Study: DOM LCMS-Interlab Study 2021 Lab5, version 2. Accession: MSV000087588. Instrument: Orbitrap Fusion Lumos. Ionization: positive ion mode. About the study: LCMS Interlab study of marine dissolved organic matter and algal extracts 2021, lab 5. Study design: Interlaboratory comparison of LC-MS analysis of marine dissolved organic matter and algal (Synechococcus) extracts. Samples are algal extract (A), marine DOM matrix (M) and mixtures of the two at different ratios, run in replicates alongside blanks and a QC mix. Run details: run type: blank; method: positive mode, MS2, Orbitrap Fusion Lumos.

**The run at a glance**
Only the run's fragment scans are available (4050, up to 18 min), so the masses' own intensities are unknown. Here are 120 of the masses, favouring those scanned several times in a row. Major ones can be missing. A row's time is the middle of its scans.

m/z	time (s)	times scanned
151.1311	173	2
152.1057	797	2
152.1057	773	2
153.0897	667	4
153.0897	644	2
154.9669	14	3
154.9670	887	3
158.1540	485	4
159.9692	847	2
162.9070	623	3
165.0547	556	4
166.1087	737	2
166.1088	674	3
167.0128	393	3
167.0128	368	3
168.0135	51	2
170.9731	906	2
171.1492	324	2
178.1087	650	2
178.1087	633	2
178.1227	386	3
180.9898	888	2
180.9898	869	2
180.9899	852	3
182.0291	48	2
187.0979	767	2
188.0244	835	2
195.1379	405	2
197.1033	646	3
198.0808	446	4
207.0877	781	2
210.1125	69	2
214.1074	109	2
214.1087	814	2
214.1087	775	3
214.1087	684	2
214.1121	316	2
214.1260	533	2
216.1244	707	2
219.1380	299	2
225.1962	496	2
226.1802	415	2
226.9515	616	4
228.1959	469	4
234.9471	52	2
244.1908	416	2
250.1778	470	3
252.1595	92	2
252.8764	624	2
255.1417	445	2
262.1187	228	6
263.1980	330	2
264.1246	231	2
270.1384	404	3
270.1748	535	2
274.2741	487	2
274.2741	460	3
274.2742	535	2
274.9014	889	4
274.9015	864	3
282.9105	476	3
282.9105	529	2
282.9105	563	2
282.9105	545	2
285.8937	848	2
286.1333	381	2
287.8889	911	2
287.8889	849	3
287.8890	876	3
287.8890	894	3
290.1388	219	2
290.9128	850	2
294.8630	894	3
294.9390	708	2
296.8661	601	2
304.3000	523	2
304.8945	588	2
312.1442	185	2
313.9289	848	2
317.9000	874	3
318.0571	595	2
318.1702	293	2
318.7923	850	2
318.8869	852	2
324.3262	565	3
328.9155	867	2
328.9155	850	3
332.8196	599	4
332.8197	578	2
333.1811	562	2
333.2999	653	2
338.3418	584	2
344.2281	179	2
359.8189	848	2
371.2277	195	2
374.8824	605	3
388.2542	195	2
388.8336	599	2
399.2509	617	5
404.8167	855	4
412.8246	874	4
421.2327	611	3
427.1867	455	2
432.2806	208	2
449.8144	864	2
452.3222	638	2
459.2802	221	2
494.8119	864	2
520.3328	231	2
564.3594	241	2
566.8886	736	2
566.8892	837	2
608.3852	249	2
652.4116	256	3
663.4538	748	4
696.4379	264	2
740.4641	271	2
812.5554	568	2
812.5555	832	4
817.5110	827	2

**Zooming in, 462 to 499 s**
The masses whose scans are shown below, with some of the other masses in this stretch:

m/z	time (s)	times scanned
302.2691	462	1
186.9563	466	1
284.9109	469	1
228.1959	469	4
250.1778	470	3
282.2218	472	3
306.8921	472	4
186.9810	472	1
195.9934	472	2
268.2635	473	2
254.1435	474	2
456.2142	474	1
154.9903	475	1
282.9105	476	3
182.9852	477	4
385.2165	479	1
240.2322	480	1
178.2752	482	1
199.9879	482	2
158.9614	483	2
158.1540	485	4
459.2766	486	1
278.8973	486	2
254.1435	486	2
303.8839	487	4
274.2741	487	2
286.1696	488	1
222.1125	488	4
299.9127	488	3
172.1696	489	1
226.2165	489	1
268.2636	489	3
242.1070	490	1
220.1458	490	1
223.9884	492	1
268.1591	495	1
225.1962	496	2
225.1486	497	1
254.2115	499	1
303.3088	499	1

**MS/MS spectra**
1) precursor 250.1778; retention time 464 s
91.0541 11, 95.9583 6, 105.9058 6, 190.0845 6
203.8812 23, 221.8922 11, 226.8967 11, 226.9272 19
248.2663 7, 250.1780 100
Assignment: The ion is C13H25NNaO2+. This ion alone may not settle the call.

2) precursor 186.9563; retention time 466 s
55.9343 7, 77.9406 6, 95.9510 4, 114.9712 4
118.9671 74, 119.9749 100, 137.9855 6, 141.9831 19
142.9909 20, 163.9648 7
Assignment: Likely inorganic or metal-containing ion. (p = 0.80)

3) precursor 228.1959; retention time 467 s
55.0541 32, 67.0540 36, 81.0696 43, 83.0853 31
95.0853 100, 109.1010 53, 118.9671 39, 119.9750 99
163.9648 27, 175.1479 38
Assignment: The ion is C13H26NO2+. (p = 0.99).
Peak formulas, by exact mass: 55.0541 = C4H7+ (C9H19NO2 lost); 67.0540 = C5H7+ (C8H19NO2 lost); 81.0696 = C6H9+ (C7H17NO2 lost); 83.0853 = C6H11+ (C7H15NO2 lost); 95.0853 = C7H11+ (C6H15NO2 lost); 109.1010 = C8H13+ (C5H13NO2 lost); 175.1479 = C13H19+ (2 H2O + NH3 lost)

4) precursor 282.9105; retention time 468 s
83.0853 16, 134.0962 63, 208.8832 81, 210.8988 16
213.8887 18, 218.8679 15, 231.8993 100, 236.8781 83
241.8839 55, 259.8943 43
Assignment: Likely inorganic or metal-containing ion. (p = 0.80)

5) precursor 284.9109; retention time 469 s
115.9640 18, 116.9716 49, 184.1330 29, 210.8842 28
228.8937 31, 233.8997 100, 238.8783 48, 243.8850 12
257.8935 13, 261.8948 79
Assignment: Likely inorganic or metal-containing ion. (p = 0.80)

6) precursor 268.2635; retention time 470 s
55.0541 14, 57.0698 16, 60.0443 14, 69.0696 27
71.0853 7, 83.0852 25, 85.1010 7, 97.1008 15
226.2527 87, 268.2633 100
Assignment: Likely formula C17H33NO ([M+H]+, ion C17H34NO+). (p = 0.76).
Peak formulas, by exact mass: 55.0541 = C4H7+; 57.0698 = C4H9+; 60.0443 = C2H6NO+; 69.0696 = C5H9+ (C12H25NO lost); 71.0853 = C5H11+ (C12H23NO lost); 83.0852 = C6H11+ (C11H23NO lost); 85.1010 = C6H13+ (C11H21NO lost); 97.1008 = C7H13+ (C10H21NO lost); 226.2527 = C15H32N+ (C2H2O lost); 268.2633 = C17H34NO+ (precursor)
Possible structures for C17H33NO [M+H]+ (probability): 26% N-[(E)-pentadec-2-enyl]acetamide, CCCCCCCCCCCCC=CCNC(C)=O; 74% none of these

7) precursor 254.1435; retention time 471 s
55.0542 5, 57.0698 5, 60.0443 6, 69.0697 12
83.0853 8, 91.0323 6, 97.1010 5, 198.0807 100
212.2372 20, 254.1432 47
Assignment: Formula C11H19N5S, ion [M+H]+. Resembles Irgarol (CSc1nc(NC2CC2)nc(NC(C)(C)C)n1) but not peak for peak; possibly an isomer.
Peak formulas, by exact mass: 91.0323 = C2H7N2S+ (C9H13N3 lost); 198.0807 = C7H12N5S+ (C4H8 lost); 254.1432 = C11H20N5S+ (precursor)

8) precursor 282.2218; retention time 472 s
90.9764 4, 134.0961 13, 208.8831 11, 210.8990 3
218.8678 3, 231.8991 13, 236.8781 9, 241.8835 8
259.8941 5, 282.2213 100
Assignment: Ion formula probably C20H28N+. This spectrum alone may not be enough to confirm it.

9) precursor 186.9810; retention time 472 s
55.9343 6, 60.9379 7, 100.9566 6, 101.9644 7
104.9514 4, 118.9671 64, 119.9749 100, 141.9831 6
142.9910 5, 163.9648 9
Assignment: Likely inorganic or metal-containing ion. (p = 0.80)

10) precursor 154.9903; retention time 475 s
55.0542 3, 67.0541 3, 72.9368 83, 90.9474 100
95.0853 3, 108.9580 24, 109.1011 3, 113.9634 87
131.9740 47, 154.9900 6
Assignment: Likely inorganic or metal-containing ion. (p = 0.80)

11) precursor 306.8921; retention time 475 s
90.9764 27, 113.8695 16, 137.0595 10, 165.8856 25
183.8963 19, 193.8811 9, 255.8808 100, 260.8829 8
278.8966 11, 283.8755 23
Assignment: Likely inorganic or metal-containing ion. (p = 0.80)

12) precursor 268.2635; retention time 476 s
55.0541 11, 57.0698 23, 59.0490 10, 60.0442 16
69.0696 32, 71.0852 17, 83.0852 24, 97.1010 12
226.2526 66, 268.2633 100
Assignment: The ion is C17H34NO+. (p = 1.00).
Peak formulas, by exact mass: 55.0541 = C4H7+; 57.0698 = C4H9+; 59.0490 = C3H7O+; 60.0442 = C2H6NO+; 69.0696 = C5H9+ (C12H25NO lost); 71.0852 = C5H11+ (C12H23NO lost); 83.0852 = C6H11+ (C11H23NO lost); 97.1010 = C7H13+ (C10H21NO lost); 226.2526 = C15H32N+ (C2H2O lost); 268.2633 = C17H34NO+ (precursor)

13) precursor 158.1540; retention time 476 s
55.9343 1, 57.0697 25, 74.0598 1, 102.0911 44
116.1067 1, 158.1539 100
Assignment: Likely formula C9H19NO ([M+H]+, ion C9H20NO+). (p = 0.98).
Peak formulas, by exact mass: 57.0697 = C4H9+ (C5H11NO lost); 102.0911 = C5H12NO+ (C4H8 lost); 158.1539 = C9H20NO+ (precursor)

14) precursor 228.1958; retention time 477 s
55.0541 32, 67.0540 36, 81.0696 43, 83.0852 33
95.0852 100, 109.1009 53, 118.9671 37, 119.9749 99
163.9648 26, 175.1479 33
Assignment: The ion is C13H26NO2+. (p = 0.99).
Peak formulas, by exact mass: 55.0541 = C4H7+ (C9H19NO2 lost); 67.0540 = C5H7+ (C8H19NO2 lost); 81.0696 = C6H9+ (C7H17NO2 lost); 83.0852 = C6H11+ (C7H15NO2 lost); 95.0852 = C7H11+ (C6H15NO2 lost); 109.1009 = C8H13+ (C5H13NO2 lost); 175.1479 = C13H19+ (2 H2O + NH3 lost)

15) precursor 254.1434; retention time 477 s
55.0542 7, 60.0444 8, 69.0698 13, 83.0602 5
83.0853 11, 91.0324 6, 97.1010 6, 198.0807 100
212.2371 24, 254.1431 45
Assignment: Tentative: Irgarol (C11H19N5S, [M+H]+), C1CC1Nc1nc(NC(C)(C)C)nc(SC)n1, or a close isomer.
Peak formulas, by exact mass: 83.0602 = C4H7N2+ (C7H13N3S lost); 91.0324 = C2H7N2S+ (C9H13N3 lost); 198.0807 = C7H12N5S+ (C4H8 lost); 254.1431 = C11H20N5S+ (precursor)

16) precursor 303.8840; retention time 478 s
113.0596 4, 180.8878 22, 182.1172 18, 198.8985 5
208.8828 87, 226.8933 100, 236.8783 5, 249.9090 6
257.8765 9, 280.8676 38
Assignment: Likely inorganic or metal-containing ion. (p = 0.80)

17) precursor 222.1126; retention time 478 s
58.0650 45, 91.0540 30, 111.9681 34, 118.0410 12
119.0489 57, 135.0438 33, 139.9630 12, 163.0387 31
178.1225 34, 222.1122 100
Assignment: The ion is C12H16NO3+. (p = 1.00).
Peak formulas, by exact mass: 58.0650 = C3H8N+ (C9H8O3 lost); 91.0540 = C7H7+ (C5H9NO3 lost); 118.0410 = C8H6O+•; 119.0489 = C8H7O+ (C4H9NO2 lost); 135.0438 = C8H7O2+ (C4H9NO lost); 163.0387 = C9H7O3+ (C3H9N lost); 178.1225 = C11H16NO+ (CO2 lost); 222.1122 = C12H16NO3+ (precursor)

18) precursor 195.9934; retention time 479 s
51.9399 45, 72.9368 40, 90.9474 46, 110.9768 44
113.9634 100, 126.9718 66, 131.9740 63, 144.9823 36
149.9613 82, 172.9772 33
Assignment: Likely inorganic or metal-containing ion. (p = 0.80)

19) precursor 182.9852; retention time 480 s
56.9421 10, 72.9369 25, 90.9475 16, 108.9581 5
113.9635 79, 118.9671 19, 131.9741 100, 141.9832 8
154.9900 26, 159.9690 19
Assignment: Likely inorganic or metal-containing ion. (p = 0.80)

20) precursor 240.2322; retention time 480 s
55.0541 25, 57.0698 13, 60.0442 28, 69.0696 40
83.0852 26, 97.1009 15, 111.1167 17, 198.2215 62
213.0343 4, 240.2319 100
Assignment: The ion is C15H30NO+. (p = 1.00).
Peak formulas, by exact mass: 55.0541 = C4H7+ (C11H23NO lost); 57.0698 = C4H9+ (C11H21NO lost); 60.0442 = C2H6NO+ (C13H24 lost); 69.0696 = C5H9+ (C10H21NO lost); 83.0852 = C6H11+ (C9H19NO lost); 97.1009 = C7H13+ (C8H17NO lost); 111.1167 = C8H15+ (C7H15NO lost); 198.2215 = C13H28N+ (C2H2O lost); 240.2319 = C15H30NO+ (precursor)

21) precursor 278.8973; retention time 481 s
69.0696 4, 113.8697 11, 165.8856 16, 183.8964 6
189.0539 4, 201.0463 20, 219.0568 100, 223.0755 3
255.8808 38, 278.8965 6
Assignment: Likely inorganic or metal-containing ion. This scan alone may not settle the call. (p = 0.78)

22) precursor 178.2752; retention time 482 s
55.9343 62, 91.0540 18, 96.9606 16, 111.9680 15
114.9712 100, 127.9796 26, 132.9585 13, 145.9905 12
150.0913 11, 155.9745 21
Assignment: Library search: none. No formula scored well.

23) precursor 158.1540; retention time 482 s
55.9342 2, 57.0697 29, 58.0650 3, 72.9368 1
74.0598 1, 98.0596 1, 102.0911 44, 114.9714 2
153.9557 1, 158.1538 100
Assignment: Likely formula C9H19NO ([M+H]+, ion C9H20NO+). (p = 0.95).
Peak formulas, by exact mass: 57.0697 = C4H9+ (C5H11NO lost); 58.0650 = C3H8N+ (C6H12O lost); 102.0911 = C5H12NO+ (C4H8 lost); 158.1538 = C9H20NO+ (precursor)

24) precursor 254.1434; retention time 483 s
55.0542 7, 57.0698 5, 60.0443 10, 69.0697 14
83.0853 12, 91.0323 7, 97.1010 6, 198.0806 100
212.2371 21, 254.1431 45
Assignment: [M+H]+ of C11H19N5S. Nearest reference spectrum Irgarol, CSc1nc(NC2CC2)nc(NC(C)(C)C)n1; the fit is partial, so an isomer is as likely.
Peak formulas, by exact mass: 91.0323 = C2H7N2S+ (C9H13N3 lost); 198.0806 = C7H12N5S+ (C4H8 lost); 254.1431 = C11H20N5S+ (precursor)

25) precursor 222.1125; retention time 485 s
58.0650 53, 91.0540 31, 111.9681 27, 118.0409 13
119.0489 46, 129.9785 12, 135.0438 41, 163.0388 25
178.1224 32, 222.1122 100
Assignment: The ion is C12H16NO3+. (p = 1.00).
Peak formulas, by exact mass: 58.0650 = C3H8N+ (C9H8O3 lost); 91.0540 = C7H7+ (C5H9NO3 lost); 118.0409 = C8H6O+•; 119.0489 = C8H7O+ (C4H9NO2 lost); 135.0438 = C8H7O2+ (C4H9NO lost); 163.0388 = C9H7O3+ (C3H9N lost); 178.1224 = C11H16NO+ (CO2 lost); 222.1122 = C12H16NO3+ (precursor)

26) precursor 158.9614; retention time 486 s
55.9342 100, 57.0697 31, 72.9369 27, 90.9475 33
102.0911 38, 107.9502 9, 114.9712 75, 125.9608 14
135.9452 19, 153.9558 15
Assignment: Likely salt cluster ion. (p = 0.80)

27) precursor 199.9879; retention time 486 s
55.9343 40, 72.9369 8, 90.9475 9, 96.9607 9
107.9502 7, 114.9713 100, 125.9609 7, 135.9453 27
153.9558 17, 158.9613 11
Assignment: Likely inorganic or metal-containing ion. (p = 0.80)

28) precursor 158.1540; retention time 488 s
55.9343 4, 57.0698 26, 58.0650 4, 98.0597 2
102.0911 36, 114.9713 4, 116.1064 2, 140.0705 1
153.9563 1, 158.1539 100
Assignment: Likely formula C9H19NO ([M+H]+, ion C9H20NO+). (p = 0.94).
Peak formulas, by exact mass: 57.0698 = C4H9+ (C5H11NO lost); 58.0650 = C3H8N+ (C6H12O lost); 102.0911 = C5H12NO+ (C4H8 lost); 116.1064 = C6H14NO+ (C3H6 lost); 158.1539 = C9H20NO+ (precursor)

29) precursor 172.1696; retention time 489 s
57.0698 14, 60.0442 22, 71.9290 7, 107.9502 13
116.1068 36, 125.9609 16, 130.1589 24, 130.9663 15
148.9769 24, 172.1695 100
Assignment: [M+H]+ of C10H21NO; best candidate, uncertain: N,N-Dibutylacetamide, CCCCN(CCCC)C(C)=O. (p = 0.67).
Peak formulas, by exact mass: 57.0698 = C4H9+ (C6H13NO lost); 60.0442 = C2H6NO+ (C8H16 lost); 116.1068 = C6H14NO+ (C4H8 lost); 130.1589 = C8H20N+ (C2H2O lost); 172.1695 = C10H22NO+ (precursor)
Possible structures for C10H21NO [M+H]+ (probability): 67% N,N-Dibutylacetamide, CCCCN(CCCC)C(C)=O; 33% none of these

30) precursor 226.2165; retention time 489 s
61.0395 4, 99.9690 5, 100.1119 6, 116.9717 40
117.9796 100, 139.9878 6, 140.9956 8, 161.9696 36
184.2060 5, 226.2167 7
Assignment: Ion formula probably C14H28NO+. This spectrum alone may not be enough to confirm it. Much of the strong signal is not assigned to this ion.

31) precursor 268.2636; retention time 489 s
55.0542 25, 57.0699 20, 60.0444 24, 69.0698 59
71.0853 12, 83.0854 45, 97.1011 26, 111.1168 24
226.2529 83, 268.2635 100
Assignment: Ion formula probably C17H34NO+. (p = 0.88).
Peak formulas, by exact mass: 55.0542 = C4H7+; 57.0699 = C4H9+; 60.0444 = C2H6NO+; 69.0698 = C5H9+ (C12H25NO lost); 71.0853 = C5H11+ (C12H23NO lost); 83.0854 = C6H11+ (C11H23NO lost); 97.1011 = C7H13+ (C10H21NO lost); 111.1168 = C8H15+ (C9H19NO lost); 226.2529 = C15H32N+ (C2H2O lost); 268.2635 = C17H34NO+ (precursor)

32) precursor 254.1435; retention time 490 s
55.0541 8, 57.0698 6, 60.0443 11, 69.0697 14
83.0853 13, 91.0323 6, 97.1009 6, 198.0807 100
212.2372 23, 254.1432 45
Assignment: C11H19N5S, [M+H]+: Irgarol or an isomer (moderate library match). CSc1nc(NC2CC2)nc(NC(C)(C)C)n1.
Peak formulas, by exact mass: 91.0323 = C2H7N2S+ (C9H13N3 lost); 198.0807 = C7H12N5S+ (C4H8 lost); 254.1432 = C11H20N5S+ (precursor)

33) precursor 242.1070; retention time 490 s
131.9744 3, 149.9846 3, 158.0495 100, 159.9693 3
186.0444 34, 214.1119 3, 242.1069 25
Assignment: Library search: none. No formula scored well. Precursor loses C4H8 to 186.0444.

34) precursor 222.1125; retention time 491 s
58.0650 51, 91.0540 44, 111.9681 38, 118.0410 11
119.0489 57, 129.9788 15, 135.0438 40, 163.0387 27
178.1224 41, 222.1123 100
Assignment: The ion is C12H16NO3+. (p = 1.00).
Peak formulas, by exact mass: 58.0650 = C3H8N+ (C9H8O3 lost); 91.0540 = C7H7+ (C5H9NO3 lost); 118.0410 = C8H6O+•; 119.0489 = C8H7O+ (C4H9NO2 lost); 135.0438 = C8H7O2+ (C4H9NO lost); 163.0387 = C9H7O3+ (C3H9N lost); 178.1224 = C11H16NO+ (CO2 lost); 222.1123 = C12H16NO3+ (precursor)

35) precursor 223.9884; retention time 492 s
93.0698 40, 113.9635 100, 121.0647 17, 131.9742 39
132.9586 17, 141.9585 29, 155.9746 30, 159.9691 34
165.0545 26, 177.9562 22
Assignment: Likely inorganic or metal-containing ion. (p = 0.80)

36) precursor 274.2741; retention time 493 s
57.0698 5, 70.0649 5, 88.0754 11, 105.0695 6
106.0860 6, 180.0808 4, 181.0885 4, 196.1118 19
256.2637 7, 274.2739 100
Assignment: The ion is C16H36NO2+.

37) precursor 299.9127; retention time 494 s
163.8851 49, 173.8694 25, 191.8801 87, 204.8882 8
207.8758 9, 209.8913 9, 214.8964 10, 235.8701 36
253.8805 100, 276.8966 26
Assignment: Likely inorganic or metal-containing ion. (p = 0.80)

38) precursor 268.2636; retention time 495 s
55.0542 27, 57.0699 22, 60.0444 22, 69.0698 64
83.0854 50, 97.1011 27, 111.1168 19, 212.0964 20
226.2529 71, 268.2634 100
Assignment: Ion formula probably C17H34NO+. (p = 0.88).
Peak formulas, by exact mass: 55.0542 = C4H7+; 57.0699 = C4H9+; 60.0444 = C2H6NO+; 69.0698 = C5H9+ (C12H25NO lost); 83.0854 = C6H11+ (C11H23NO lost); 97.1011 = C7H13+ (C10H21NO lost); 111.1168 = C8H15+ (C9H19NO lost); 226.2529 = C15H32N+ (C2H2O lost); 268.2634 = C17H34NO+ (precursor)

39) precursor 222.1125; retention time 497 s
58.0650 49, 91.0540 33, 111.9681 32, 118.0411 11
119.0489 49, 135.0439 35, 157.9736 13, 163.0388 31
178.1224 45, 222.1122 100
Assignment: The ion is C12H16NO3+. (p = 1.00).
Peak formulas, by exact mass: 58.0650 = C3H8N+ (C9H8O3 lost); 91.0540 = C7H7+ (C5H9NO3 lost); 118.0411 = C8H6O+•; 119.0489 = C8H7O+ (C4H9NO2 lost); 135.0439 = C8H7O2+ (C4H9NO lost); 163.0388 = C9H7O3+ (C3H9N lost); 178.1224 = C11H16NO+ (CO2 lost); 222.1122 = C12H16NO3+ (precursor)

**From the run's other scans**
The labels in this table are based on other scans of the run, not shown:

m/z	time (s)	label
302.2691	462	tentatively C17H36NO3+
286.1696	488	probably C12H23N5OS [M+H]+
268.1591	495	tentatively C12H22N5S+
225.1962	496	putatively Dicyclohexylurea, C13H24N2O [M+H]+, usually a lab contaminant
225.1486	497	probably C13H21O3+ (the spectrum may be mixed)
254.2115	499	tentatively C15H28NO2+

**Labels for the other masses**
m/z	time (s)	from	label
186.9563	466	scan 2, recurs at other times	probably an inorganic or metal-containing ion (perhaps background, or a peak's tail)
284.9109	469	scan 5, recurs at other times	probably an inorganic or metal-containing ion (perhaps background, or a peak's tail)
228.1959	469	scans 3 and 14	C13H26NO2+
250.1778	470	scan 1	probably C13H25NNaO2+
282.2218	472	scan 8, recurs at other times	tentatively C20H28N+ (perhaps background, or a peak's tail)
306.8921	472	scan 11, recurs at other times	probably an inorganic or metal-containing ion (perhaps background, or a peak's tail)
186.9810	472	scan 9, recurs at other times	probably an inorganic or metal-containing ion (perhaps background, or a peak's tail)
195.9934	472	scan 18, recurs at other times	probably an inorganic or metal-containing ion (perhaps background, or a peak's tail)
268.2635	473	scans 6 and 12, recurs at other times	probably C17H33NO [M+H]+ (perhaps background, or a peak's tail)
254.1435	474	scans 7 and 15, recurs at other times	tentatively Irgarol or an isomer, C11H19N5S [M+H]+ (perhaps background, or a peak's tail)
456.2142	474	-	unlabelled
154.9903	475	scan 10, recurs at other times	probably an inorganic or metal-containing ion (perhaps background, or a peak's tail)
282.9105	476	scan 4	probably an inorganic or metal-containing ion
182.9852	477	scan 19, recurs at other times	probably an inorganic or metal-containing ion (perhaps background, or a peak's tail)
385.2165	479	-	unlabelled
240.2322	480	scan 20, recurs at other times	C15H30NO+ (perhaps background, or a peak's tail)
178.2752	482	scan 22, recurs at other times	unlabelled (perhaps background, or a peak's tail)
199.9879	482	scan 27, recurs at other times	probably an inorganic or metal-containing ion (perhaps background, or a peak's tail)
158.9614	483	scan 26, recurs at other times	probably a salt cluster ion (perhaps background, or a peak's tail)
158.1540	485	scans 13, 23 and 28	probably C9H19NO [M+H]+
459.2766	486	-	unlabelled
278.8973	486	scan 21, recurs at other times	probably an inorganic or metal-containing ion (perhaps background, or a peak's tail)
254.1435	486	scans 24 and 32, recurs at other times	tentatively Irgarol or an isomer, C11H19N5S [M+H]+ (perhaps background, or a peak's tail)
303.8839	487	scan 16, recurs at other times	probably an inorganic or metal-containing ion (perhaps background, or a peak's tail)
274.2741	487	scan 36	probably C16H36NO2+
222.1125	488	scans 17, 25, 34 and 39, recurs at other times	C12H16NO3+ (perhaps background, or a peak's tail)
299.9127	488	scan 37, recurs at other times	probably an inorganic or metal-containing ion (perhaps background, or a peak's tail)
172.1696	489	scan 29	tentatively N,N-Dibutylacetamide, C10H21NO [M+H]+, usually a lab contaminant
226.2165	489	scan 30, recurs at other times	tentatively C14H28NO+ (the spectrum may be mixed) (perhaps background, or a peak's tail)
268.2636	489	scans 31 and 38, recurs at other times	tentatively C17H34NO+ (perhaps background, or a peak's tail)
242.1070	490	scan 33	unlabelled
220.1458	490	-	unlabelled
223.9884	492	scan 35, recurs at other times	probably an inorganic or metal-containing ion (perhaps background, or a peak's tail)
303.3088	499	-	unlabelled